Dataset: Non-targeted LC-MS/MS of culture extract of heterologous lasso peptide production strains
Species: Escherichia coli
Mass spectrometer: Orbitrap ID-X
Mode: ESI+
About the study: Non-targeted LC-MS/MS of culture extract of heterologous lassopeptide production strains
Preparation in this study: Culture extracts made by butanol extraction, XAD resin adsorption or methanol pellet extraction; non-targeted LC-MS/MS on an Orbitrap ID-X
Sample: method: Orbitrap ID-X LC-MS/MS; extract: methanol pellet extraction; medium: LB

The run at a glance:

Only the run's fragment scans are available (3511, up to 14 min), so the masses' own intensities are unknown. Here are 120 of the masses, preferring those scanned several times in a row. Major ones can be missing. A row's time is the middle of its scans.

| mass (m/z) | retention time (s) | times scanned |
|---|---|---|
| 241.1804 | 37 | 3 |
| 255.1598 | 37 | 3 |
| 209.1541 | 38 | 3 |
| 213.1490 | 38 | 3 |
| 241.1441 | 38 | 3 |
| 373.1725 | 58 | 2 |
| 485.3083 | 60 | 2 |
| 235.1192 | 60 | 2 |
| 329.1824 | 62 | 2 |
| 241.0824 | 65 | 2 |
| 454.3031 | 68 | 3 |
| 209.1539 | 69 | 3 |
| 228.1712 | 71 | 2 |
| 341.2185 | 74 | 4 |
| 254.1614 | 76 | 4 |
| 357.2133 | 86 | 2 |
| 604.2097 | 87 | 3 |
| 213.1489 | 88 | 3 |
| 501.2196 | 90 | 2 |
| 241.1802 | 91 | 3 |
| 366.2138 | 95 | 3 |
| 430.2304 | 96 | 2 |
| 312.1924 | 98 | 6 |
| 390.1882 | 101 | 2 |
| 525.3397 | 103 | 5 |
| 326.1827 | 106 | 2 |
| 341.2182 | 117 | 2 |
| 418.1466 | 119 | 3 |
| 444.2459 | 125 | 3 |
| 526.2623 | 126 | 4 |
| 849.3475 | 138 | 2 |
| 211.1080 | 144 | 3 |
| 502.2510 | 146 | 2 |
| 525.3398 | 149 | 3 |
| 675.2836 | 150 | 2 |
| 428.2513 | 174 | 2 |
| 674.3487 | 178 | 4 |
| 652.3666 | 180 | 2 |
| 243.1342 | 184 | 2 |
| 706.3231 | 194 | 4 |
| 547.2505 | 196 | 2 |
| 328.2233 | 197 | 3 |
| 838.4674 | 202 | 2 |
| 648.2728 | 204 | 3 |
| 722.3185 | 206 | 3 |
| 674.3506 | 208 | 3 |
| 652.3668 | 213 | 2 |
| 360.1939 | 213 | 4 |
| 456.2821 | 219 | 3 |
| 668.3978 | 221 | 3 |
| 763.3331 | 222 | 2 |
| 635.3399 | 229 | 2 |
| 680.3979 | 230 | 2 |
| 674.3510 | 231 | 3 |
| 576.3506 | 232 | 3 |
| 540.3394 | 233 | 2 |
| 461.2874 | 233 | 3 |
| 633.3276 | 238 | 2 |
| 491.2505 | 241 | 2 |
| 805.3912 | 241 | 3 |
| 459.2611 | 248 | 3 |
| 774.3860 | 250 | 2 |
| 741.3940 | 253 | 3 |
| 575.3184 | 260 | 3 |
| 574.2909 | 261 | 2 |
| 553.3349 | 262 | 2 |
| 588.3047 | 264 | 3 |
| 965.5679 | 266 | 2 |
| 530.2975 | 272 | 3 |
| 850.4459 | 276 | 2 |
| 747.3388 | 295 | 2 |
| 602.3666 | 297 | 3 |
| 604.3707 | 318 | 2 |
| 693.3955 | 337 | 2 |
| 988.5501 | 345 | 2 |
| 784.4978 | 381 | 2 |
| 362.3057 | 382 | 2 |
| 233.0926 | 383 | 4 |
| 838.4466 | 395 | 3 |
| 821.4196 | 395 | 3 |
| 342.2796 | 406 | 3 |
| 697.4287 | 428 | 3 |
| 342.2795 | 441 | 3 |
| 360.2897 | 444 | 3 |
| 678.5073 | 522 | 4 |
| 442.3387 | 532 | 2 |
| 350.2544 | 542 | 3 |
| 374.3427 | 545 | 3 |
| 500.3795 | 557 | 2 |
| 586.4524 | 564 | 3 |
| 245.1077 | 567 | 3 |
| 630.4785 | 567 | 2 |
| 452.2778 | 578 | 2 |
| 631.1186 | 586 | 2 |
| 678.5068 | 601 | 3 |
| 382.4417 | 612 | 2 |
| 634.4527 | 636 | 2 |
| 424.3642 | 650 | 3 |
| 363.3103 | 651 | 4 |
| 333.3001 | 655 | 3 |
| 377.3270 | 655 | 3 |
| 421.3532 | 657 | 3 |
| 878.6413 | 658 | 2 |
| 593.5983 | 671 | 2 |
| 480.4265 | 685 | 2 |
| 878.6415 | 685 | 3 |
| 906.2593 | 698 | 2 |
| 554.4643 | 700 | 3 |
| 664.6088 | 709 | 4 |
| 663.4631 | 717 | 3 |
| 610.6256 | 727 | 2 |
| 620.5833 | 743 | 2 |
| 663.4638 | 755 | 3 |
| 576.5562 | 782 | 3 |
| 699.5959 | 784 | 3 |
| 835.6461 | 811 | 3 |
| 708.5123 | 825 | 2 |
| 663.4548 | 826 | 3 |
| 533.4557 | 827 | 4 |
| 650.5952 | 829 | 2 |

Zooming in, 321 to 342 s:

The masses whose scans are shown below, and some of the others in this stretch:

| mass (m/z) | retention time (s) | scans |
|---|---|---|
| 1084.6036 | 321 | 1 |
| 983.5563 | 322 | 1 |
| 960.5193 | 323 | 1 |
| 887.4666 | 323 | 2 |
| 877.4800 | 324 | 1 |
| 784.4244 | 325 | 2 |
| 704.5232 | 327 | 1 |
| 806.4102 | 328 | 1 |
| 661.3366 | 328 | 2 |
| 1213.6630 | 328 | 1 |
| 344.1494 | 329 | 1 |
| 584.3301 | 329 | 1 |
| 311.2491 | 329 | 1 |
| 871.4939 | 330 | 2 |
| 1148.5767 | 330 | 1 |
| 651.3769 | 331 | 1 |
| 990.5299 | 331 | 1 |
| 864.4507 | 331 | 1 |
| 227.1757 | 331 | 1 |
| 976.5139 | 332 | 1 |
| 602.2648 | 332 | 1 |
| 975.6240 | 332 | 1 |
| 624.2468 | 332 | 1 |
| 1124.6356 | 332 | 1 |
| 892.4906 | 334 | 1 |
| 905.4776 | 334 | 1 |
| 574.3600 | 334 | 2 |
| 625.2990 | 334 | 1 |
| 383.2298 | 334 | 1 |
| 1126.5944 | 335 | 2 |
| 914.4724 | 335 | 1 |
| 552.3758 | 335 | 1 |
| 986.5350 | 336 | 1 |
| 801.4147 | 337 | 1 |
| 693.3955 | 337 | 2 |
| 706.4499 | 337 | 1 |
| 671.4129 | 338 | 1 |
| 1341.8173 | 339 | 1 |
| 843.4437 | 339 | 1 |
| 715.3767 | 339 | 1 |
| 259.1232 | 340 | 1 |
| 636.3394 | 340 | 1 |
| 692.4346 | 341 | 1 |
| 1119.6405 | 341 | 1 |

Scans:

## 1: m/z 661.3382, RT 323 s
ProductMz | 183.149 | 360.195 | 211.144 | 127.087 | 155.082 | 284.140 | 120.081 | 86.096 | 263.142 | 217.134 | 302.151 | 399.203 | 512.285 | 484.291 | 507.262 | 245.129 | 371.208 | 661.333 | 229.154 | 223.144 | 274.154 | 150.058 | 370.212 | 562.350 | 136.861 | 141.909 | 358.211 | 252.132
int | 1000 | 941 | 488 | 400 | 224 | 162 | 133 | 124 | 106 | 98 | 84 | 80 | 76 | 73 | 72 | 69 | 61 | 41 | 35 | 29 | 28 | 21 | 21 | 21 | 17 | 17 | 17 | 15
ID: C32H49N6O7S+; most likely C32H48N6O7S as [M+H]+. No structure assigned. Likely class: Polypeptides.
Possible structures for C32H48N6O7S [M+H]+ (probability): CSCCC(NC(=O)C(CC(C)C)NC(=O)C1CCCN1C(=O)C(Cc1ccccc1)NC(=O)C1CCCN1C(=O)CN)C(=O)O (in silico): 16%; CCC(C)C(NC(=O)C1CCCN1C(=O)C(Cc1ccccc1)NC(=O)C1CCCN1C(=O)CN)C(=O)NC(CCSC)C(=O)O (in silico): 5%; none of these: 79%
Peaks: 86.096 C5H12N+; 120.081 C8H10N+; 127.087 C6H11N2O+; 155.082 C7H11N2O2+; 183.149 C10H19N2O+; 211.144 C11H19N2O2+; 217.134 C13H17N2O+; 245.129 C14H17N2O2+; 302.151 C16H20N3O3+; 484.291 C26H38N5O4+; 661.333 C32H49N6O7S+ (precursor)

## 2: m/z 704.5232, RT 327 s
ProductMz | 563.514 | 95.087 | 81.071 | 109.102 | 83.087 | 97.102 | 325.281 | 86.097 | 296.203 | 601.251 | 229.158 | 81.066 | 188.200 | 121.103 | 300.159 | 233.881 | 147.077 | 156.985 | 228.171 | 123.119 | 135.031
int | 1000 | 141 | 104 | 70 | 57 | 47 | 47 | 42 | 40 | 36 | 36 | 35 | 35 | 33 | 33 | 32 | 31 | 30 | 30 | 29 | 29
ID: Composition C38H75NO8P+; not identified further. Likely class: Glycerophospholipids.
Peaks: 86.097 C5H12N+; 563.514 C33H72O4P+

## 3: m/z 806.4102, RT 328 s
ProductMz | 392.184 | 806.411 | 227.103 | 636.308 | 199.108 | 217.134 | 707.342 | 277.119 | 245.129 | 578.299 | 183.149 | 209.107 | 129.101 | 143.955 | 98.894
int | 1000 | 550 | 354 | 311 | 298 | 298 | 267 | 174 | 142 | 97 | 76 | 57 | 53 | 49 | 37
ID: C41H56N7O10+; most likely C41H55N7O10 as [M+H]+. No structure assigned. Likely class: Carboxylic acids and derivatives.
Peaks: 129.101 C6H13N2O+; 183.149 C10H19N2O+; 199.108 C9H15N2O3+; 209.107 C14H13N2+; 217.134 C13H17N2O+; 245.129 C14H17N2O2+; 636.308 C38H42N3O6+; 707.342 C36H47N6O9+ (loss of C5H9NO); 806.411 C41H56N7O10+ (precursor)

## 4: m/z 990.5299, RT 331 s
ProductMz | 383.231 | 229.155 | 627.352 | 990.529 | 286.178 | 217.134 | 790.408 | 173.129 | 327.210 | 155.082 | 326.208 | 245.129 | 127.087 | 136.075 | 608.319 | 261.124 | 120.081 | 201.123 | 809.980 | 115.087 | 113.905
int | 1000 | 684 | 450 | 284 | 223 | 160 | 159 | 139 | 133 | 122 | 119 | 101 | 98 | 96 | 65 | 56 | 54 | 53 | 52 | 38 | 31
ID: Fragments with one fitting formula: 155.082 C7H11N2O2+, 136.075 C8H10NO+, 127.087 C6H11N2O+, 120.081 C8H10N+.

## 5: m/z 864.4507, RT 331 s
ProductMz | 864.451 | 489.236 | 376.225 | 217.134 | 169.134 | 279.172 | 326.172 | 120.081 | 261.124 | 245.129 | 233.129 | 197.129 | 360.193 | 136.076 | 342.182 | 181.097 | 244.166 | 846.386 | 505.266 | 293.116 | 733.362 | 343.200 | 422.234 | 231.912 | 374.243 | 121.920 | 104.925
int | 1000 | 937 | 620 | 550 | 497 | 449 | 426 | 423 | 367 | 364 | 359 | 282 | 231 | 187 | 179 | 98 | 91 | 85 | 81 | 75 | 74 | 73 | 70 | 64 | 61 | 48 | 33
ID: C44H62N7O11+; most likely C44H61N7O11 as [M+H]+. No structure assigned. Likely class: Carboxylic acids and derivatives.
Peaks: 120.081 C8H10N+; 136.076 C8H10NO+; 169.134 C9H17N2O+; 181.097 C9H13N2O2+; 197.129 C10H17N2O2+; 217.134 C13H17N2O+; 233.129 C13H17N2O2+; 244.166 C11H22N3O3+; 245.129 C14H17N2O2+; 261.124 C14H17N2O3+; 279.172 C18H21N3+•; 360.193 C20H22N7+; 374.243 C21H32N3O3+; 376.225 C21H26N7+; 505.266 C25H37N4O7+; 733.362 C43H49N4O7+; 864.451 C44H62N7O11+ (precursor)

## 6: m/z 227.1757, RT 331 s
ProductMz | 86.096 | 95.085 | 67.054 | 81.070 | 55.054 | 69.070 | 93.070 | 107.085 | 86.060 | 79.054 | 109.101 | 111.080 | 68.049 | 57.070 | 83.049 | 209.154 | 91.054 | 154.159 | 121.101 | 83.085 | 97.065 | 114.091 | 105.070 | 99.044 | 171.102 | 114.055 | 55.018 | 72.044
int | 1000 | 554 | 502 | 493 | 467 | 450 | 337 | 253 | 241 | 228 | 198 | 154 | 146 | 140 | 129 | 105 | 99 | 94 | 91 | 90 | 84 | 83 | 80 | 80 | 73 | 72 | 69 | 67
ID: Composition C12H23N2O2+; not identified further. Likely class: Carboxylic acids and derivatives. May be an in-source fragment.
Peaks: 55.018 C3H3O+; 55.054 C4H7+; 57.070 C4H9+; 67.054 C5H7+; 68.049 C4H6N+; 69.070 C5H9+; 72.044 C3H6NO+; 79.054 C6H7+; 81.070 C6H9+; 83.049 C5H7O+; 83.085 C6H11+; 86.060 C4H8NO+; 86.096 C5H12N+; 91.054 C7H7+; 93.070 C7H9+; 95.085 C7H11+; 97.065 C6H9O+; 99.044 C5H7O2+; 105.070 C8H9+; 107.085 C8H11+; 109.101 C8H13+; 111.080 C7H11O+; 114.055 C5H8NO2+; 114.091 C6H12NO+; 121.101 C9H13+; 154.159 C10H20N+ (loss of C2H3NO2)

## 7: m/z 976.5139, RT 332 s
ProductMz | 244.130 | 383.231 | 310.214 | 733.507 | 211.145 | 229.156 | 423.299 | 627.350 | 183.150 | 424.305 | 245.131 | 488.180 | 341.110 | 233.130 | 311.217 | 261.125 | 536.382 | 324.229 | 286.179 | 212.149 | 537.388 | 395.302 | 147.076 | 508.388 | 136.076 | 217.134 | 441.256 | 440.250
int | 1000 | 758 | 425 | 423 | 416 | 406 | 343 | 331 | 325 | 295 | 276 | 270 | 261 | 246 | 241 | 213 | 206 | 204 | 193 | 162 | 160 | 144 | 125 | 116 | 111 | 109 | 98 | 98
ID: Fragments with one fitting formula: 147.076 C5H11N2O3+, 136.076 C8H10NO+.

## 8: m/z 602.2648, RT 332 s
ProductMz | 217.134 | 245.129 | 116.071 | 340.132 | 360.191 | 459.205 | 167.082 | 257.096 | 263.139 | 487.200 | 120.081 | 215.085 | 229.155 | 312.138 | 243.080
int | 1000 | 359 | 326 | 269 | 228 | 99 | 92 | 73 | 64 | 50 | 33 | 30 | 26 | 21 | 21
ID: C29H40N5O7S+; most likely C29H39N5O7S as [M+H]+. No structure assigned.
Possible structures for C29H39N5O7S [M+H]+ (probability): CSCCC(NC(=O)C1CCC(=O)N1)C(=O)N1CCCC1C(=O)NC(Cc1ccccc1)C(=O)N1CCCC1C(=O)O (in silico): 22%; none of these: 78%
Peaks: 116.071 C5H10NO2+; 167.082 C8H11N2O2+; 217.134 C13H17N2O+; 245.129 C14H17N2O2+; 263.139 C14H19N2O3+; 340.132 C15H22N3O4S+; 459.205 C23H31N4O4S+; 487.200 C24H31N4O5S+

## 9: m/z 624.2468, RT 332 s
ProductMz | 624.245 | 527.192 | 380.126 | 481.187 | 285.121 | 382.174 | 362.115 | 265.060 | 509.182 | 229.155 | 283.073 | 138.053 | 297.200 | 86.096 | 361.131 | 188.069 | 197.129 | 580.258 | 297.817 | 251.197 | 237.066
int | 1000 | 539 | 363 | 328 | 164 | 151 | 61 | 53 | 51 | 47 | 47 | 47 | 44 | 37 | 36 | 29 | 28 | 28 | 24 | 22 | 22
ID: Elutes with scan 8, and together they fit one molecule, C29H39N5O7S, as [M+H]+ there and [M+Na]+ here. So this ion is probably C29H39N5NaO7S+.
Possible structures for C29H39N5O7S [M+Na]+ (probability): CSCCC(NC(=O)C1CCC(=O)N1)C(=O)N1CCCC1C(=O)NC(Cc1ccccc1)C(=O)N1CCCC1C(=O)O (in silico): 18%; none of these: 82%
Peaks: 86.096 C5H12N+; 138.053 C5H9NNaO2+; 229.155 C11H21N2O3+; 285.121 C14H18N2NaO3+; 297.200 C16H29N2OS+; 362.115 C15H21N3NaO4S+; 481.187 C23H30N4NaO4S+; 509.182 C24H30N4NaO5S+; 527.192 C24H32N4NaO6S+ (loss of C5H7NO); 580.258 C28H39N5NaO5S+ (loss of CO2); 624.245 C29H39N5NaO7S+ (precursor)

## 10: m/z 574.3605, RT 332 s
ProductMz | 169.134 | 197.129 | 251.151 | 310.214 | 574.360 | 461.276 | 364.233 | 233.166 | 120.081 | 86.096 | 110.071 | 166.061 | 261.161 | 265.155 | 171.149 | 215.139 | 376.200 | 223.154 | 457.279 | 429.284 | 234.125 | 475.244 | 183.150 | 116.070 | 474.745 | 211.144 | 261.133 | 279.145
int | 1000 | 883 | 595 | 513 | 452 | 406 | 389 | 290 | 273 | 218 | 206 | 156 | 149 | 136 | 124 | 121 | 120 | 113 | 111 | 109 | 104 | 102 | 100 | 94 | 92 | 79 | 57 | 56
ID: C30H48N5O6+; most likely C30H47N5O6 as [M+H]+. No structure assigned. Likely class: Polypeptides.
Peaks: 86.096 C5H12N+; 110.071 C5H8N3+; 116.070 C5H10NO2+; 120.081 C8H10N+; 166.061 C7H8N3O2+; 169.134 C9H17N2O+; 171.149 C9H19N2O+; 183.150 C10H19N2O+; 197.129 C10H17N2O2+; 211.144 C11H19N2O2+; 215.139 C10H19N2O3+; 223.154 C10H23O5+; 233.166 C14H21N2O+; 234.125 C14H18O3+•; 251.151 C12H19N4O2+; 265.155 C14H21N2O3+; 279.145 C13H19N4O3+; 364.233 C18H30N5O3+; 376.200 C20H28N2O5+•; 429.284 C21H39N3O6+•; 457.279 C25H37N4O4+; 461.276 C24H37N4O5+; 574.360 C30H48N5O6+ (precursor)

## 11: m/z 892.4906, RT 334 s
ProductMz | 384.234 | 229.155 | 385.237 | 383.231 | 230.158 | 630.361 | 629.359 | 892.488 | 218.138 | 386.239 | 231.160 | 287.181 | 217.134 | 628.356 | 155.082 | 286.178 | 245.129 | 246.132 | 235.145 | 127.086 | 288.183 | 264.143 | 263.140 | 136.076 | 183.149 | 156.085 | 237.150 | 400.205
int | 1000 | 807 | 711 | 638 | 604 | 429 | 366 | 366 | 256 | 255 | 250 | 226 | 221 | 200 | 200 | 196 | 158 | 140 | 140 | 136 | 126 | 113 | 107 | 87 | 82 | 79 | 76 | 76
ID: Fragments with one fitting formula: 155.082 C7H11N2O2+, 136.076 C8H10NO+, 127.086 C6H11N2O+.

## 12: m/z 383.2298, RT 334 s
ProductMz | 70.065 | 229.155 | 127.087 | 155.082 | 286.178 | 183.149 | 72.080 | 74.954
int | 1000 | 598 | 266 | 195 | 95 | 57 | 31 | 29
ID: C18H31N4O5+; most likely C18H30N4O5 as [M+H]+. No structure assigned. Likely class: Polypeptides.
Possible structures for C18H30N4O5 [M+H]+ (probability): CC(C)CC(NC(=O)C1CCCN1C(=O)C1CCCN1C(=O)CN)C(=O)O (in silico): 10%; CCC(C)C(NC(=O)C1CCCN1C(=O)C1CCCN1C(=O)CN)C(=O)O (in silico): 6%; none of these: 84%
Peaks: 70.065 C4H8N+; 127.087 C6H11N2O+; 155.082 C7H11N2O2+; 183.149 C10H19N2O+; 229.155 C11H21N2O3+

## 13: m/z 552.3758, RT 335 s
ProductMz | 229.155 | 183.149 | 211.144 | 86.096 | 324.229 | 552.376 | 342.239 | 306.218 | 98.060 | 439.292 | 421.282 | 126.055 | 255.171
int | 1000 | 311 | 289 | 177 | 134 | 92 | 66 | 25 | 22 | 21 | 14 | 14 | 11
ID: C28H50N5O6+; most likely C28H49N5O6 as [M+H]+. No structure assigned. Likely class: Carboxylic acids and derivatives.
Possible structures for C28H49N5O6 [M+H]+ (probability): CC(C)CC(N)C(=O)N1CCCC1C(=O)NC(CC(C)C)C(=O)N1CCCC1C(=O)NC(CC(C)C)C(=O)O: 33%; CCC(C)C(N)C(=O)N1CCCC1C(=O)NC(C(=O)N1CCCC1C(=O)NC(C(=O)O)C(C)CC)C(C)CC (in silico): 10%; none of these: 57%
Peaks: 86.096 C5H12N+; 183.149 C10H19N2O+; 211.144 C11H19N2O2+; 229.155 C11H21N2O3+; 324.229 C17H30N3O3+; 342.239 C17H32N3O4+; 552.376 C28H50N5O6+ (precursor)

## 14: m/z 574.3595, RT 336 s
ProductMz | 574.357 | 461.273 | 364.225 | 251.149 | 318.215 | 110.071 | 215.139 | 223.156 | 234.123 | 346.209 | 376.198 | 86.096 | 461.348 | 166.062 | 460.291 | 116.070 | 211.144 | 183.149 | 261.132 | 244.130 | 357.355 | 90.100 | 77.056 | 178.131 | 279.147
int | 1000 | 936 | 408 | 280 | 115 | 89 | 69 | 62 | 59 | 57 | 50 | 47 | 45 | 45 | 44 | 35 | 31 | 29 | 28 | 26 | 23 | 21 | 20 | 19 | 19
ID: Elutes with scan 13, and the two masses fit one molecule, C28H49N5O6, as [M+H]+ there and [M+Na]+ here. Going by this scan only: Composition C30H48N5O6+; not identified further. A better scan would help confirm this.

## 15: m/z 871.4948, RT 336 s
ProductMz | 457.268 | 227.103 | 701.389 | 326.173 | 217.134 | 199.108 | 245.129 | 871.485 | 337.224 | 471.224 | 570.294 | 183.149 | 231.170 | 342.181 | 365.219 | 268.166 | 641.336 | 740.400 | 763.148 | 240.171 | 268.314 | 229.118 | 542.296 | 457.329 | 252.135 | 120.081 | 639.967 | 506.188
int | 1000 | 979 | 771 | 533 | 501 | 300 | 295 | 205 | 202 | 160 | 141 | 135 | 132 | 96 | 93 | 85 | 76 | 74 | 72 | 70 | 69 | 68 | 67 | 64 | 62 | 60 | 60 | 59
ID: C43H67N8O11+; most likely C43H66N8O11 as [M+H]+. No structure assigned.
Peaks: 120.081 C8H10N+; 183.149 C10H19N2O+; 199.108 C9H15N2O3+; 217.134 C13H17N2O+; 229.118 C10H17N2O4+; 231.170 C11H23N2O3+; 245.129 C14H17N2O2+; 268.166 C13H22N3O3+; 326.173 C16H20N7O+; 342.181 C19H24N3O3+; 457.329 C25H41N6O2+; 506.188 C22H28N5O9+; 871.485 C43H67N8O11+ (precursor)

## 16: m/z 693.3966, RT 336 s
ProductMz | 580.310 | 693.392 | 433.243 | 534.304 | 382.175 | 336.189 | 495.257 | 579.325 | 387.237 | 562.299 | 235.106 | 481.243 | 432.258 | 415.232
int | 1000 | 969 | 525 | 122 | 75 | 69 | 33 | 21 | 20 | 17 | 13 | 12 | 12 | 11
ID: C35H54N6NaO7+; most likely C35H54N6O7 as [M+Na]+. No structure assigned. Likely class: Polypeptides.
Possible structures for C35H54N6O7 [M+Na]+ (probability): CC(C)CC(NC(=O)C(Cc1ccccc1)NC(=O)C1CCCN1C(=O)C1CCCN1C(=O)C(NC(=O)C(N)C(C)C)C(C)C)C(=O)O: 45%; CCC(C)C(NC(=O)C(Cc1ccccc1)NC(=O)C1CCCN1C(=O)C1CCCN1C(=O)C(NC(=O)C(N)C(C)C)C(C)C)C(=O)O (in silico): 5%; none of these: 50%
Peaks: 336.189 C15H27N3NaO4+; 534.304 C28H41N5NaO4+; 580.310 C29H43N5NaO6+; 693.392 C35H54N6NaO7+ (precursor)

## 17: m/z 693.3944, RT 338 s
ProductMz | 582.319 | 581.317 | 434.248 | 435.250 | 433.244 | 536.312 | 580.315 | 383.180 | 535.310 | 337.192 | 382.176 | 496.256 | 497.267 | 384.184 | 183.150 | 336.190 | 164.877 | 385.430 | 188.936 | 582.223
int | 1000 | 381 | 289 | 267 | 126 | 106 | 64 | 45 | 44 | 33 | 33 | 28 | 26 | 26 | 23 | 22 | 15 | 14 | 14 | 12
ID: C35H54N6NaO7+; most likely C35H54N6O7 as [M+Na]+. No structure assigned. A better scan would help confirm this.
Possible structures for C35H54N6O7 [M+Na]+ (probability): CC(C)CC(NC(=O)C(Cc1ccccc1)NC(=O)C1CCCN1C(=O)C1CCCN1C(=O)C(NC(=O)C(N)C(C)C)C(C)C)C(=O)O: 40%; CCC(C)C(NC(=O)C(Cc1ccccc1)NC(=O)C1CCCN1C(=O)C1CCCN1C(=O)C(NC(=O)C(N)C(C)C)C(C)C)C(=O)O (in silico): 5%; none of these: 55%
Peaks: 581.317 C29H44N5NaO6+•; 582.319 C32H44N3O7+

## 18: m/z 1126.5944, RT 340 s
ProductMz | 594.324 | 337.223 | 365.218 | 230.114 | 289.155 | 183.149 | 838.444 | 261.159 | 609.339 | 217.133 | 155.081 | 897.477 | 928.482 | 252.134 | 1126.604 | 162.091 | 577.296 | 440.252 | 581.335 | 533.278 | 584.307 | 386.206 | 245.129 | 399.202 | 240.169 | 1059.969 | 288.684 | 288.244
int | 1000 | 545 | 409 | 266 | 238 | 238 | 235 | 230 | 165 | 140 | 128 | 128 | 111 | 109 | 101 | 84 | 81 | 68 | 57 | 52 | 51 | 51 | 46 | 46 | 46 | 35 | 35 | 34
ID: Tentative composition C57H80N11O13+.
Peaks: 155.081 C7H11N2O2+; 162.091 C10H12NO+; 183.149 C10H19N2O+; 217.133 C13H17N2O+; 230.114 C9H16N3O4+; 245.129 C14H17N2O2+; 252.134 C12H18N3O3+; 261.159 C15H21N2O2+; 289.155 C16H21N2O3+; 1126.604 C57H80N11O13+ (precursor)

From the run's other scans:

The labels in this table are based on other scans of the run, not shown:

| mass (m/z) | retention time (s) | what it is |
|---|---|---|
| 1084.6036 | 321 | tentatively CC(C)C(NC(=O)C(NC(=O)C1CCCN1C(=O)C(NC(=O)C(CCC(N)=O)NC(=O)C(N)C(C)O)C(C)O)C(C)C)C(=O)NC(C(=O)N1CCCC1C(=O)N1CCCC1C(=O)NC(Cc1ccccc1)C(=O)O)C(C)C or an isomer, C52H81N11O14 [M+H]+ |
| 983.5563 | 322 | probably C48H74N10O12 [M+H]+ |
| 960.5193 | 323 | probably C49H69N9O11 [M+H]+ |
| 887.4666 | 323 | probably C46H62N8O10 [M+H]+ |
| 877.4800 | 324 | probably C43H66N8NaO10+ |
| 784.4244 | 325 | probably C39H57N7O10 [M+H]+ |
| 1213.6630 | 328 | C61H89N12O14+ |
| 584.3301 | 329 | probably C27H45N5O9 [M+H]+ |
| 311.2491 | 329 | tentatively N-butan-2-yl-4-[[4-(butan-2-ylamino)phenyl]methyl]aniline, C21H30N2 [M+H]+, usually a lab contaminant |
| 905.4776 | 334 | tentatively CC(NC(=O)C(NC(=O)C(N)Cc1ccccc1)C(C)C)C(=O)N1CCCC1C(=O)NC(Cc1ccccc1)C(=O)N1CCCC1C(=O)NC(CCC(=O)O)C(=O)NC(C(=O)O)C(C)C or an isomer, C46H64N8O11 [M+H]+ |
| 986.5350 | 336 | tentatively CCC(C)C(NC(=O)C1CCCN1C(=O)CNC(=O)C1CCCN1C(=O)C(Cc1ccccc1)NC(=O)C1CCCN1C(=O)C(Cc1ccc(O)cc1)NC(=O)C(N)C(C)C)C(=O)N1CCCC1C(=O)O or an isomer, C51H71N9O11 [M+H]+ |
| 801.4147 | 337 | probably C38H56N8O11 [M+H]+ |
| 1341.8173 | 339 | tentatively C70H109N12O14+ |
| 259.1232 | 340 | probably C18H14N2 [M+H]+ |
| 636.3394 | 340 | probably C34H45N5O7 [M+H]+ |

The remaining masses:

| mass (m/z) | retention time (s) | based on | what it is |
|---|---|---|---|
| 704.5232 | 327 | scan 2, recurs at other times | C38H75NO8P+ (perhaps background, or a peak's tail) |
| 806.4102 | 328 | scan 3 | probably C41H55N7O10 [M+H]+ |
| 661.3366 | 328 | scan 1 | probably C32H48N6O7S [M+H]+ |
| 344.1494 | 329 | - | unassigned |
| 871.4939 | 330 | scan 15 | probably C43H66N8O11 [M+H]+ |
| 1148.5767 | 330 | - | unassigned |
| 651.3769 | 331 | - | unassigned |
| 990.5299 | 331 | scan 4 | unassigned |
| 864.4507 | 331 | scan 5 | probably C44H61N7O11 [M+H]+ |
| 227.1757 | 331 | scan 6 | C12H23N2O2+ |
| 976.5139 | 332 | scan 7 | unassigned |
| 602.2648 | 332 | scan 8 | probably C29H39N5O7S [M+H]+ |
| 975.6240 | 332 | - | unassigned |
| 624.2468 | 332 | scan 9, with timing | probably [M+Na]+ of the molecule that gives 602.2648 (C29H39N5O7S) |
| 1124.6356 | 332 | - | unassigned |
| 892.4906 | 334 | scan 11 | unassigned |
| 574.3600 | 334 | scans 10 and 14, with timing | probably C30H47N5O6 [M+H]+, though it may just be [M+Na]+ of the molecule that gives 552.3758 (C28H49N5O6) |
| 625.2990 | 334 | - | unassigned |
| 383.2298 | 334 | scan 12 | probably C18H30N4O5 [M+H]+ |
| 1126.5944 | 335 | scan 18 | tentatively C57H80N11O13+ |
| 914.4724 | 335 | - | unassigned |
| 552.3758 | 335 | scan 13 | probably C28H49N5O6 [M+H]+ |
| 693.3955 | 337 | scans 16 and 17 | probably C35H54N6O7 [M+Na]+ |
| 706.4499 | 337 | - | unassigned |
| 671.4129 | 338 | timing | probably [M+H]+ of the molecule that gives 693.3955 (C35H54N6O7) |
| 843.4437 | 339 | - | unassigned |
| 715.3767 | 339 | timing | probably [M+2Na-H]+ of the molecule that gives 693.3955 (C35H54N6O7) |
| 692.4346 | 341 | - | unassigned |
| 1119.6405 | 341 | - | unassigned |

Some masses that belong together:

- At 332 s, 2 masses probably come from one molecule, C29H39N5O7S: 602.2648 [M+H]+ and 624.2468 [M+Na]+.
- At 337 s, 3 masses probably come from one molecule, C35H54N6O7: 693.3955 [M+Na]+, 671.4129 [M+H]+ and 715.3767 [M+2Na-H]+.